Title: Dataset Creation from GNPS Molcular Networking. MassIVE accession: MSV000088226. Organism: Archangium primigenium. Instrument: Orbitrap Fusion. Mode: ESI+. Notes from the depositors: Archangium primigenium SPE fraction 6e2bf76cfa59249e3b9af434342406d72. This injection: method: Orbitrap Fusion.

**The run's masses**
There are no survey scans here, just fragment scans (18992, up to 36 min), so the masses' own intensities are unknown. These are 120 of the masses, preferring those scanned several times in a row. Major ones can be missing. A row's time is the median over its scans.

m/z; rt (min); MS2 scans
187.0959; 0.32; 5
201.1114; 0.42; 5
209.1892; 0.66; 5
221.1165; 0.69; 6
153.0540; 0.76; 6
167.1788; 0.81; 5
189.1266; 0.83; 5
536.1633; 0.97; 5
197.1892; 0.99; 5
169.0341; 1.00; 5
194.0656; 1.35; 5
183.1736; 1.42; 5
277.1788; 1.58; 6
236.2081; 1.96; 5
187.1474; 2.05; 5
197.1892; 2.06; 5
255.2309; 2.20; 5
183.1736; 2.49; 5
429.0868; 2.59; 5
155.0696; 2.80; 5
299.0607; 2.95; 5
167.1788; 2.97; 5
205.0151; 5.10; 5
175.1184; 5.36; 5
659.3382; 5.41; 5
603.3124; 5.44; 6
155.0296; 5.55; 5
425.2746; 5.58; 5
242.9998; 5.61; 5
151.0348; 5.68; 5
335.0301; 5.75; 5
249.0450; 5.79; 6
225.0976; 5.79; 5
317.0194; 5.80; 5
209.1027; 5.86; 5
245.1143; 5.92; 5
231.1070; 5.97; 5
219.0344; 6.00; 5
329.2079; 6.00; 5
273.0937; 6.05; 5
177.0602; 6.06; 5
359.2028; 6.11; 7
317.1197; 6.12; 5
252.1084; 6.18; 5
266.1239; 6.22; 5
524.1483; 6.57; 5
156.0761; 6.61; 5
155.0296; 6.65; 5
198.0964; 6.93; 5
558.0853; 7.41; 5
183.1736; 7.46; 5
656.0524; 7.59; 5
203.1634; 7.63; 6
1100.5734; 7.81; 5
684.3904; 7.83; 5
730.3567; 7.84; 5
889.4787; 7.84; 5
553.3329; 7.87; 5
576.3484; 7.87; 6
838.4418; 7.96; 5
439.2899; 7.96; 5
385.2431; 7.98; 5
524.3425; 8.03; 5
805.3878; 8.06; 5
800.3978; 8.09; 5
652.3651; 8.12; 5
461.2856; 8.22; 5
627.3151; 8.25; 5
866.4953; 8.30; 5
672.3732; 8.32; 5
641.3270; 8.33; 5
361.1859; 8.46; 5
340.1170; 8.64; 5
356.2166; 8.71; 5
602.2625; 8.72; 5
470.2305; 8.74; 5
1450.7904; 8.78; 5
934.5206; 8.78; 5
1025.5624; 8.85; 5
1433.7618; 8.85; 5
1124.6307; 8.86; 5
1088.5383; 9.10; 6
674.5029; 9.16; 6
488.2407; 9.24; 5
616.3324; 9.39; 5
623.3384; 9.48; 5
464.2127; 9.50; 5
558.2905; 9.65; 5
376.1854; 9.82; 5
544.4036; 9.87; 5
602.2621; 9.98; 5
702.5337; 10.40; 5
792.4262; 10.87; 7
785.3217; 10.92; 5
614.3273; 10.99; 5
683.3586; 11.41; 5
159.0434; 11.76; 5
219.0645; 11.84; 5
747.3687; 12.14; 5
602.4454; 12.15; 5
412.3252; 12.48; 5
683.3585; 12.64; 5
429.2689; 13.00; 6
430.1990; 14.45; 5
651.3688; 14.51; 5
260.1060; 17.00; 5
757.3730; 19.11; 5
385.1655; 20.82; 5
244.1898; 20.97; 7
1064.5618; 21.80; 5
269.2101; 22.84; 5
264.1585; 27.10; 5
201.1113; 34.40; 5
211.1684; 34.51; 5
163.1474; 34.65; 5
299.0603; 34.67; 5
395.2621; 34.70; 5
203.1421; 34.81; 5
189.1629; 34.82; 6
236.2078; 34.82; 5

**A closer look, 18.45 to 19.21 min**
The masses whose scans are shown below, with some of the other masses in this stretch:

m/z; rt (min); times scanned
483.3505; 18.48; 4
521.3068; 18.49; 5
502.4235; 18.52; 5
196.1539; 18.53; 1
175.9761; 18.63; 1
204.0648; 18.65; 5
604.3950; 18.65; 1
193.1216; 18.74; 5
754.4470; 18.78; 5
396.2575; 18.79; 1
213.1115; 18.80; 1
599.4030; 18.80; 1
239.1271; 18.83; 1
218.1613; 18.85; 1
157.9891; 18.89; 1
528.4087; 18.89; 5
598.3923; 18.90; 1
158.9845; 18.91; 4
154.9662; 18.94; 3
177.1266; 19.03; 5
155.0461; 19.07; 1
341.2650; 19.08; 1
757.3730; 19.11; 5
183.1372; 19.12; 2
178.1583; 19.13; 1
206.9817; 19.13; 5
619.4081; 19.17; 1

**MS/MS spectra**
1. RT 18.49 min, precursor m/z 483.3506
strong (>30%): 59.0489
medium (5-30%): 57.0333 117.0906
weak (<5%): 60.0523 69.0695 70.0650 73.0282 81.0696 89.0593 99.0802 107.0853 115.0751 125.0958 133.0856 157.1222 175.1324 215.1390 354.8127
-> Neutral formula C24H50O9 ([M+H]+); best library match PPG (8), SMILES CC(O)COC(C)COC(C)COC(C)COC(C)COC(C)COC(C)COC(C)CO. A positional isomer or stereoisomer could give the same spectrum.
Fragment ions: m/z 57.0333 C3H5O+; m/z 59.0489 C3H7O+; m/z 99.0802 C6H11O+; m/z 115.0751 C6H11O2+; m/z 117.0906 C6H13O2+; m/z 175.1324 C9H19O3+

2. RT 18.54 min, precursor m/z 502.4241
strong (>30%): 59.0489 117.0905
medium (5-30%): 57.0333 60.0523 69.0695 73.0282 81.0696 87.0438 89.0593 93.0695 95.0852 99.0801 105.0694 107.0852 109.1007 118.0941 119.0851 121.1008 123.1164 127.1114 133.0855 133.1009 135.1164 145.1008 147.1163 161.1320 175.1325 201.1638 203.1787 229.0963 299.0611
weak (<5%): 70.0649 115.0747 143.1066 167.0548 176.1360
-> Likely formula C32H52O3 ([M+NH4]+, ion C32H56NO3+).
Fragment ions: m/z 57.0333 C3H5O+; m/z 59.0489 C3H7O+; m/z 69.0695 C5H9+; m/z 73.0282 C3H5O2+; m/z 81.0696 C6H9+; m/z 87.0438 C4H7O2+; m/z 93.0695 C7H9+; m/z 95.0852 C7H11+; m/z 99.0801 C6H11O+; m/z 105.0694 C8H9+; m/z 107.0852 C8H11+; m/z 109.1007 C8H13+; m/z 117.0905 C6H13O2+; m/z 119.0851 C9H11+; m/z 121.1008 C9H13+; m/z 123.1164 C9H15+; m/z 127.1114 C8H15O+; m/z 133.1009 C10H13+; m/z 135.1164 C10H15+; m/z 145.1008 C11H13+; m/z 147.1163 C11H15+; m/z 161.1320 C12H17+; m/z 175.1325 C9H19O3+; m/z 201.1638 C15H21+; m/z 203.1787 C15H23+

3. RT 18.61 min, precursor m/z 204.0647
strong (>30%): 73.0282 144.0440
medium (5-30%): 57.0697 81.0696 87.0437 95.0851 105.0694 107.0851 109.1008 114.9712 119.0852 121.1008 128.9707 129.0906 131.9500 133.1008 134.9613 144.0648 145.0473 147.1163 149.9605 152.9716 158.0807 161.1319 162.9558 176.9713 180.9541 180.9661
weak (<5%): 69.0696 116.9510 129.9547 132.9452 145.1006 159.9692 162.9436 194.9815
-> Likely formula C11H9NO3 ([M+H]+, ion C11H10NO3+).
Fragment ions: m/z 73.0282 C3H5O2+; m/z 105.0694 C8H9+ (loss of C3HNO3); m/z 144.0440 C9H6NO+ (loss of C2H4O2)

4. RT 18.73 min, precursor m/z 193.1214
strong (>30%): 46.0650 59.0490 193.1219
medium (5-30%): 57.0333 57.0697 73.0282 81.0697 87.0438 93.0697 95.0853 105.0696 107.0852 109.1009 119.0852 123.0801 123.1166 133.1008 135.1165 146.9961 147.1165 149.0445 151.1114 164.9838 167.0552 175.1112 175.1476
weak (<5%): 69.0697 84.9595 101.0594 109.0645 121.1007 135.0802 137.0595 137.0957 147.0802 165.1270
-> The ion is C12H17O2+.
Fragment ions: m/z 57.0333 C3H5O+; m/z 57.0697 C4H9+; m/z 59.0490 C3H7O+; m/z 69.0697 C5H9+; m/z 73.0282 C3H5O2+; m/z 81.0697 C6H9+; m/z 87.0438 C4H7O2+; m/z 93.0697 C7H9+; m/z 95.0853 C7H11+ (loss of C5H6O2); m/z 101.0594 C5H9O2+ (loss of C7H8); m/z 105.0696 C8H9+ (loss of C4H8O2); m/z 107.0852 C8H11+ (loss of C4H6O2); m/z 109.0645 C7H9O+ (loss of C5H8O); m/z 109.1009 C8H13+ (loss of C4H4O2); m/z 119.0852 C9H11+ (loss of C3H6O2); m/z 121.1007 C9H13+ (loss of C3H4O2); m/z 123.0801 C8H11O+ (loss of C4H6O); m/z 123.1166 C9H15+ (loss of C3H2O2); m/z 133.1008 C10H13+ (loss of C2H4O2); m/z 135.0802 C9H11O+ (loss of C3H6O); m/z 135.1165 C10H15+ (loss of C2H2O2); m/z 137.0595 C8H9O2+ (loss of C4H8); m/z 137.0957 C9H13O+ (loss of C3H4O); m/z 147.0802 C10H11O+ (loss of C2H6O); m/z 147.1165 C11H15+ (loss of CH2O2); m/z 151.1114 C10H15O+ (loss of C2H2O); m/z 165.1270 C11H17O+ (loss of CO); m/z 175.1112 C12H15O+ (loss of H2O); m/z 193.1219 C12H17O2+ (precursor)

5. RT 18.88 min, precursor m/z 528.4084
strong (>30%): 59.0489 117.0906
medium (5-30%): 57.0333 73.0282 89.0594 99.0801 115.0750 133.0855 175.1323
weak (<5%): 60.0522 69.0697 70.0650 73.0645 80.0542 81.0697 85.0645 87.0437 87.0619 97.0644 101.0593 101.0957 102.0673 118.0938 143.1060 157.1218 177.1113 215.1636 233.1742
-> Likely formula C26H54O9 ([M+NH4]+, ion C26H58NO9+). Class: Organooxygen compounds.
Structure candidates for C26H54O9 [M+NH4]+, most likely first: CCOC(C)COC(C)COC(C)COC(C)COC(C)COC(C)COC(C)COC(C)CO, p=19%; CCOCC(C)OCC(C)OCC(C)OCC(C)OCC(C)OCC(C)OCC(C)OCC(C)O, p=19%; none of these, p=62%
Fragment ions: m/z 57.0333 C3H5O+; m/z 59.0489 C3H7O+; m/z 73.0282 C3H5O2+; m/z 87.0437 C4H7O2+; m/z 89.0594 C4H9O2+; m/z 99.0801 C6H11O+; m/z 115.0750 C6H11O2+; m/z 117.0906 C6H13O2+; m/z 133.0855 C6H13O3+; m/z 175.1323 C9H19O3+; m/z 233.1742 C12H25O4+

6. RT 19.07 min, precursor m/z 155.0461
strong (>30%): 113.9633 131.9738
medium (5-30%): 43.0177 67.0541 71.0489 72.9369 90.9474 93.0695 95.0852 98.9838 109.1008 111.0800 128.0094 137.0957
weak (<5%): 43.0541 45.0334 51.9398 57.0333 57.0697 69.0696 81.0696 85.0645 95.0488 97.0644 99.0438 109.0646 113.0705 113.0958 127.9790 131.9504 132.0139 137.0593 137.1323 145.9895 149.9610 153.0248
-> Best ion formula, uncertain: C4H12O4P+. The call may need more than this one scan. Some main peaks are unassigned, so the spectrum may be mixed.

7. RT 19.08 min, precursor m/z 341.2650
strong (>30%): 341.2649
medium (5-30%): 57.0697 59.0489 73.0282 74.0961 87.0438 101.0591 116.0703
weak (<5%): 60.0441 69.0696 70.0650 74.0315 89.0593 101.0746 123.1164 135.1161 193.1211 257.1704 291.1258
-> By mass alone: 135.1161 C10H15+, 123.1164 C9H15+, 116.0703 C5H10NO2+, 101.0591 C5H9O2+, 89.0593 C4H9O2+, 87.0438 C4H7O2+, 74.0961 C4H12N+, 73.0282 C3H5O2+, 70.0650 C4H8N+, 69.0696 C5H9+, 60.0441 C2H6NO+, 59.0489 C3H7O+, 57.0697 C4H9+.

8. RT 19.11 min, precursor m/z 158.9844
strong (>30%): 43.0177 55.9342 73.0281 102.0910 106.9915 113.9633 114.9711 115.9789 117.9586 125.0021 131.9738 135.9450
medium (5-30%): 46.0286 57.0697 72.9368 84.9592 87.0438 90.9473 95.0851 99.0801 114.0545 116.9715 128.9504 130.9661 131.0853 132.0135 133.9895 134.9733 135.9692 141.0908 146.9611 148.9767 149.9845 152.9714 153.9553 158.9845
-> Likely iron adduct ion: FeC3H7N2O2+.

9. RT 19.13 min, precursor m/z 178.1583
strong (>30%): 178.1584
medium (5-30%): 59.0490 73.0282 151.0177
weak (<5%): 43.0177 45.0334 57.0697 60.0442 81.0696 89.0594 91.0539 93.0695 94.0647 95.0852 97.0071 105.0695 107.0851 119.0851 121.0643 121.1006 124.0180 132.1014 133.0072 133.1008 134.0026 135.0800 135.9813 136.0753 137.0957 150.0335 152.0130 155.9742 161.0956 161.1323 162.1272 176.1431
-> Likely formula C12H19N ([M+H]+, ion C12H20N+).

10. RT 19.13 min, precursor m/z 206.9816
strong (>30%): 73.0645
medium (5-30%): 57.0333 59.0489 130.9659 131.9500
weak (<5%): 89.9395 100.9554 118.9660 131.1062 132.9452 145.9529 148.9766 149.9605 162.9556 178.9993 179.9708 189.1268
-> Losses from the precursor: C2H5NO2 to 131.9500.

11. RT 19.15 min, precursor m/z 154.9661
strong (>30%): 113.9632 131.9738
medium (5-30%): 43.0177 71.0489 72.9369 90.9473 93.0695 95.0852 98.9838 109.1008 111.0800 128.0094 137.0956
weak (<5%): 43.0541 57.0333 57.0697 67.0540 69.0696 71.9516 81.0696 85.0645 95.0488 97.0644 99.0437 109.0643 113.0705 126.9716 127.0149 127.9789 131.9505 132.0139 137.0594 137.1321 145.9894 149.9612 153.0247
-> Likely iron adduct ion: FeC4H5NO2+.

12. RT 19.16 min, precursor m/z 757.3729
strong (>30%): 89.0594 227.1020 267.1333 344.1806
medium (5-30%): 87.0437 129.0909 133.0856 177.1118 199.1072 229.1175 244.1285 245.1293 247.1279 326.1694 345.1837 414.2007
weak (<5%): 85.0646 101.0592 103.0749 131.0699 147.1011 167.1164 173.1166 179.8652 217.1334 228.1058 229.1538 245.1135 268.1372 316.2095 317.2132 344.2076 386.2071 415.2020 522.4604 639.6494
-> Best ion formula, uncertain: C37H53N6O11+.
Fragment ions: m/z 87.0437 C4H7O2+; m/z 129.0909 C7H13O2+; m/z 147.1011 C7H15O3+; m/z 199.1072 C9H15N2O3+; m/z 227.1020 C10H15N2O4+; m/z 229.1175 C10H17N2O4+; m/z 244.1285 C10H18N3O4+; m/z 247.1279 C10H19N2O5+; m/z 267.1333 C13H19N2O4+; m/z 326.1694 C15H24N3O5+; m/z 344.1806 C15H26N3O6+; m/z 344.2076 C18H26N5O2+; m/z 414.2007 C22H28N3O5+

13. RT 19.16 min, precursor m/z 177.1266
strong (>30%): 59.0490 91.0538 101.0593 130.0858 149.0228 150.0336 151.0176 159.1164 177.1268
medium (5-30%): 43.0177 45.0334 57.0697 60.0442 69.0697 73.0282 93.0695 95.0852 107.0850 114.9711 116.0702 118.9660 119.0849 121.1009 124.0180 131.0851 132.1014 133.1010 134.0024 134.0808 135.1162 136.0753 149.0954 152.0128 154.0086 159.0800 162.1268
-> Likely formula C12H16O ([M+H]+, ion C12H17O+).

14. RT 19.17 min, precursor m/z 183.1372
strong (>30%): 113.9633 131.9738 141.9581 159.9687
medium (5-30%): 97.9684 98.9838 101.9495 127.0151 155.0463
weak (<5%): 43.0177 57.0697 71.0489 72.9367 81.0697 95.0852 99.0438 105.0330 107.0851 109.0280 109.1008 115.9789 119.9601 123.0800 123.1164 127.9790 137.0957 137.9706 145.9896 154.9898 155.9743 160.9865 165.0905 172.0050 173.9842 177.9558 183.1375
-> Likely formula C11H18O2 ([M+H]+, ion C11H19O2+). Some main peaks are unassigned, so the spectrum may be mixed.

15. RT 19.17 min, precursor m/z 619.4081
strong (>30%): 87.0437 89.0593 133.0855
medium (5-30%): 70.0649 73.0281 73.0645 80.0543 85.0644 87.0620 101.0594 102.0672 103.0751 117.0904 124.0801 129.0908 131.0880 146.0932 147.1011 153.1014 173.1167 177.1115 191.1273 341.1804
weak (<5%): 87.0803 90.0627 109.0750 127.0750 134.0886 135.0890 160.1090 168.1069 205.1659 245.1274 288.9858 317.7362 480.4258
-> By mass alone: 173.1167 C9H17O3+, 153.1014 C8H13N2O+, 147.1011 C7H15O3+, 133.0855 C6H13O3+, 129.0908 C7H13O2+, 117.0904 C6H13O2+, 103.0751 C5H11O2+, 101.0594 C5H9O2+, 89.0593 C4H9O2+, 87.0437 C4H7O2+, 85.0644 C5H9O+, 73.0645 C4H9O+, 73.0281 C3H5O2+, 70.0649 C4H8N+.

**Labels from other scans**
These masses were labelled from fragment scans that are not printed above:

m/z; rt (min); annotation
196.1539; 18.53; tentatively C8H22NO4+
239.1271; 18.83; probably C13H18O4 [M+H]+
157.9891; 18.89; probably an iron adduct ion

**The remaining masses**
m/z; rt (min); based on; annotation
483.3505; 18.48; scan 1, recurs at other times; putatively PPG (8), C24H50O9 [M+H]+, usually a lab contaminant (perhaps background, or a peak's tail)
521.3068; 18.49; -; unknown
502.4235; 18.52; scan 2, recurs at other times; probably C32H52O3 [M+NH4]+ (perhaps background, or a peak's tail)
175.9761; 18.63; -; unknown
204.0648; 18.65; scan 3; probably C11H9NO3 [M+H]+
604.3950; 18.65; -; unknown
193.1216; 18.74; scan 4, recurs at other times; C12H17O2+ (perhaps background, or a peak's tail)
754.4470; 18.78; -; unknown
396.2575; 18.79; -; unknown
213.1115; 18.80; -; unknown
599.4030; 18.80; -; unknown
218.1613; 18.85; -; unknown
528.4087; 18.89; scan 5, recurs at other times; probably C26H54O9 [M+NH4]+ (perhaps background, or a peak's tail)
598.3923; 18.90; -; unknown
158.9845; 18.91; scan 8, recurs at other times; probably an iron adduct ion (perhaps background, or a peak's tail)
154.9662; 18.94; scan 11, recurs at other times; probably an iron adduct ion (perhaps background, or a peak's tail)
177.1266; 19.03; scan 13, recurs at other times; probably C12H16O [M+H]+ (perhaps background, or a peak's tail)
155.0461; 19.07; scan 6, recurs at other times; tentatively C4H12O4P+ (the spectrum may be mixed) (perhaps background, or a peak's tail)
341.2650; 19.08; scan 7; unknown
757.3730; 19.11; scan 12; tentatively C37H53N6O11+
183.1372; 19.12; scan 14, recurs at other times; probably C11H18O2 [M+H]+ (the spectrum may be mixed) (perhaps background, or a peak's tail)
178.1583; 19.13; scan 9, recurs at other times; probably C12H19N [M+H]+ (perhaps background, or a peak's tail)
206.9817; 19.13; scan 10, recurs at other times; unknown (perhaps background, or a peak's tail)
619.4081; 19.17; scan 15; unknown